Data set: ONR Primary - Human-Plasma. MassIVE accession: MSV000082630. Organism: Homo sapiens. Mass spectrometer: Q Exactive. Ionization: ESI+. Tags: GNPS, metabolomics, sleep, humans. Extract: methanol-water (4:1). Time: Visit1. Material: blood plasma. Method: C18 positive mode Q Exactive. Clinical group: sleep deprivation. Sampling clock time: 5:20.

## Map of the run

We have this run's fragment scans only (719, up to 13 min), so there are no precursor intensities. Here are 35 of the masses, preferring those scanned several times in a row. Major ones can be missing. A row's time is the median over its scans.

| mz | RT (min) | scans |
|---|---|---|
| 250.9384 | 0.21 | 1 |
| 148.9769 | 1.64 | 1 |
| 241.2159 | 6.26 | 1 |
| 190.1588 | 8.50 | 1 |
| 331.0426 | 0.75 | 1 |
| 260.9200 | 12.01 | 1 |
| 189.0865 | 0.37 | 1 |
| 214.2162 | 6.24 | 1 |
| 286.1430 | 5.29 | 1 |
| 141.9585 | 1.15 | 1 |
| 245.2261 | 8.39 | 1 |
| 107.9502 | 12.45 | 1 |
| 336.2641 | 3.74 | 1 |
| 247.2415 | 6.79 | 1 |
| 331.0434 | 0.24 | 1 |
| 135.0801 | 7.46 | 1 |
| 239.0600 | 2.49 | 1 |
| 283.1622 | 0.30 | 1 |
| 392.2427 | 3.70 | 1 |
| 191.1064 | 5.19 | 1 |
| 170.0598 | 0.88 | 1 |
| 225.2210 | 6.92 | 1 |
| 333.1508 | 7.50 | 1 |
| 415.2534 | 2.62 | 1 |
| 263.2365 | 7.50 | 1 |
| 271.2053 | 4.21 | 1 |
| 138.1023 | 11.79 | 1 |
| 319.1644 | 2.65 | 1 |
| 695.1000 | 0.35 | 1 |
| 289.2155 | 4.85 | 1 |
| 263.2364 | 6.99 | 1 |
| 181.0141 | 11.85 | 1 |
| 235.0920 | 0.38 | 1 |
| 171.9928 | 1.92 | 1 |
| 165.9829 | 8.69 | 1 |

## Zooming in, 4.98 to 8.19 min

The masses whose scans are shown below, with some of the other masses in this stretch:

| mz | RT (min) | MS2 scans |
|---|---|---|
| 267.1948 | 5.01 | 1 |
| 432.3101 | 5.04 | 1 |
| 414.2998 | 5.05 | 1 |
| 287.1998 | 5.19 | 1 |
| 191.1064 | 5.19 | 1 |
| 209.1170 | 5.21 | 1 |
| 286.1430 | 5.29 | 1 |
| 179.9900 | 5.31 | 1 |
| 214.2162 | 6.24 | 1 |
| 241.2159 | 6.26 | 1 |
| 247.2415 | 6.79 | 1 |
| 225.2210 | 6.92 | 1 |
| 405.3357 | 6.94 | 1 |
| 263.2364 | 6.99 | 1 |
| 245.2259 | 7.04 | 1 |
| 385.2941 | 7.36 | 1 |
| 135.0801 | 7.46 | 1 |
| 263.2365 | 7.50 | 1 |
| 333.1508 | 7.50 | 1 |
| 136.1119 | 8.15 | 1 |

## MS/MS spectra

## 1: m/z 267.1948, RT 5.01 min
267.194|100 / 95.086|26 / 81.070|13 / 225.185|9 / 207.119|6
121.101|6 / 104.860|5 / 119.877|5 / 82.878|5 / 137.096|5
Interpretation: The ion is C16H27O3+.
Structure candidates for C16H26O3 [M+H]+, most likely first: CC(=O)OCC(C)C1CCC2(C)C(=O)CCCC12C (0.09) | OC1CCCC12CCCC21OC2CCCCCC2O1 (0.03) | CC1CC2(C(C)C)OC1C1(C)CCC3(C)OC31C2O (0.03) | not listed (0.85)
Fragment ions: 81.070 C6H9+ | 95.086 C7H11+ | 121.101 C9H13+ | 137.096 C9H13O+ | 225.185 C14H25O2+ loss of C2H2O | 267.194 precursor

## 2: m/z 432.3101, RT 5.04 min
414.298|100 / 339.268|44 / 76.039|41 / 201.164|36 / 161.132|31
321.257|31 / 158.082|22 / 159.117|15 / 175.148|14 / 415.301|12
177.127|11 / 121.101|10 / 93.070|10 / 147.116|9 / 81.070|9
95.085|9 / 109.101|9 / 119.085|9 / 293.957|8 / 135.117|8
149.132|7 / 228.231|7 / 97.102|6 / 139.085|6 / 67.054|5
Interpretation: The ion is C26H42NO4+.
Fragment ions: 67.054 C5H7+ | 76.039 C2H6NO2+ | 81.070 C6H9+ | 93.070 C7H9+ | 95.085 C7H11+ | 97.102 C7H13+ | 109.101 C8H13+ | 119.085 C9H11+ | 121.101 C9H13+ | 135.117 C10H15+ | 147.116 C11H15+ | 149.132 C11H17+ | 158.082 C7H12NO3+ | 159.117 C12H15+ | 161.132 C12H17+ | 175.148 C13H19+ | 177.127 C12H17O+ | 201.164 C15H21+ | 228.231 C14H30NO+ | 321.257 C24H33+ | 339.268 C24H35O+ loss of C2H7NO3 | 414.298 C26H40NO3+ loss of H2O

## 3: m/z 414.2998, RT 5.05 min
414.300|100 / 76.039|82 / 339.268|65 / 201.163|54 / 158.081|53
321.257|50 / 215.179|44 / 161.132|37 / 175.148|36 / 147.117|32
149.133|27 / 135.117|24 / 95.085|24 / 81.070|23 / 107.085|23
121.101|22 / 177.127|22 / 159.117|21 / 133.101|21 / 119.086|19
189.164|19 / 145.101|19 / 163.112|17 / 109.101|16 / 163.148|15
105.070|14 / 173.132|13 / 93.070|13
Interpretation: The ion is C26H40NO3+. Likely class: Steroids and steroid derivatives.
Fragment ions: 76.039 C2H6NO2+ | 81.070 C6H9+ | 93.070 C7H9+ | 95.085 C7H11+ | 105.070 C8H9+ | 107.085 C8H11+ | 109.101 C8H13+ | 119.086 C9H11+ | 121.101 C9H13+ | 133.101 C10H13+ | 135.117 C10H15+ | 145.101 C11H13+ | 147.117 C11H15+ | 149.133 C11H17+ | 158.081 C7H12NO3+ | 159.117 C12H15+ | 161.132 C12H17+ | 163.112 C11H15O+ | 163.148 C12H19+ | 173.132 C13H17+ | 175.148 C13H19+ | 177.127 C12H17O+ | 189.164 C14H21+ | 201.163 C15H21+ | 215.179 C16H23+ | 321.257 C24H33+ loss of C2H7NO3 | 339.268 C24H35O+ loss of C2H5NO2 | 414.300 precursor

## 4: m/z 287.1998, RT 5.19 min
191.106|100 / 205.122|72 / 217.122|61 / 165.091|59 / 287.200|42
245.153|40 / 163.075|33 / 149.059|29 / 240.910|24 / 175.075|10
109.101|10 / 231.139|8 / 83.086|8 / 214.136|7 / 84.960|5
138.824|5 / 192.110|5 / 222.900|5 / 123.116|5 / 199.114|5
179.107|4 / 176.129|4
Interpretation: The ion is C19H27O2+.
Fragment ions: 83.086 C6H11+ | 109.101 C8H13+ | 123.116 C9H15+ | 149.059 C9H9O2+ | 163.075 C10H11O2+ | 165.091 C10H13O2+ | 175.075 C11H11O2+ | 179.107 C11H15O2+ | 191.106 C12H15O2+ loss of C7H12 | 205.122 C13H17O2+ loss of C6H10 | 217.122 C14H17O2+ loss of C5H10 | 231.139 C15H19O2+ loss of C4H8 | 245.153 C16H21O2+ loss of C3H6 | 287.200 precursor

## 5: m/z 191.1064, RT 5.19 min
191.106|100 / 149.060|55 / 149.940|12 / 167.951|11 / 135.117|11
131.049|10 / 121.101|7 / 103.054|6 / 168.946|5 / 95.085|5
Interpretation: The ion is C12H15O2+.
Structure candidates for C12H14O2 [M+H]+, most likely first: Isopropyl cinnamate, CC(C)OC(=O)C=Cc1ccccc1 (0.36) | Propyl cinnamate, CCCOC(=O)C=Cc1ccccc1 (0.16) | 3-[4-(methylethyl)phenyl]prop-2-enoic acid, CC(C)c1ccc(C=CC(=O)O)cc1 (0.03) | not listed (0.45)
Fragment ions: 95.085 C7H11+ loss of C5H4O2 | 103.054 C8H7+ loss of C4H8O2 | 121.101 C9H13+ loss of C3H2O2 | 131.049 C9H7O+ loss of C3H8O | 135.117 C10H15+ loss of C2O2 | 149.060 C9H9O2+ loss of C3H6 | 191.106 precursor

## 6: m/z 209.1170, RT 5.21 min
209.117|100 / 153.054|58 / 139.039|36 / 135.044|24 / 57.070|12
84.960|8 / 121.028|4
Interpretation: The ion is C12H17O3+.
Fragment ions: 57.070 C4H9+ | 121.028 C7H5O2+ loss of C5H12O | 135.044 C8H7O2+ loss of C4H10O | 139.039 C7H7O3+ loss of C5H10 | 153.054 C8H9O3+ loss of C4H8 | 209.117 precursor

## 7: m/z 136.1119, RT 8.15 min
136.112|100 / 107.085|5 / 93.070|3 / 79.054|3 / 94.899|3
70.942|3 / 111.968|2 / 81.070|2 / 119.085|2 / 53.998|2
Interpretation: The ion is C9H14N+.
Fragment ions: 79.054 C6H7+ loss of C3H7N | 81.070 C6H9+ loss of C3H5N | 93.070 C7H9+ loss of C2H5N | 107.085 C8H11+ loss of CH3N | 119.085 C9H11+ loss of NH3 | 136.112 precursor

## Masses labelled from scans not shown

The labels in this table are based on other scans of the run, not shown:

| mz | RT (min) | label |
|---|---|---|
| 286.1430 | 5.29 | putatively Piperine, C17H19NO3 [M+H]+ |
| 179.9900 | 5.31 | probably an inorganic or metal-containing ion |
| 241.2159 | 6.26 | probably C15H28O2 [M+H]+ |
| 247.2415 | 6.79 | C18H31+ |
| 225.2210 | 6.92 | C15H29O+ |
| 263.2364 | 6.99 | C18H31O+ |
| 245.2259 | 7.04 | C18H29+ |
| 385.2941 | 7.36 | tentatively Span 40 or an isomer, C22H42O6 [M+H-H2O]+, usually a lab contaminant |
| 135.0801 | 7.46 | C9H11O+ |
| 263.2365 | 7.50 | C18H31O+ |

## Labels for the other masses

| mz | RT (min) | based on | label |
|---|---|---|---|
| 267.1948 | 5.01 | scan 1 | C16H27O3+ |
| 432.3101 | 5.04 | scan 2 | C26H42NO4+ |
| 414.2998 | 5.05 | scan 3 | C26H40NO3+ |
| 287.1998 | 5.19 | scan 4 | C19H27O2+ |
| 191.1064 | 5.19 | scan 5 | C12H15O2+ |
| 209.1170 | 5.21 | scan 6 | C12H17O3+ |
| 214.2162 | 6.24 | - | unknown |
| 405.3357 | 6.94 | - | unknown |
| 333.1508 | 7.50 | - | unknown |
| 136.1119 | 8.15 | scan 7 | C9H14N+ |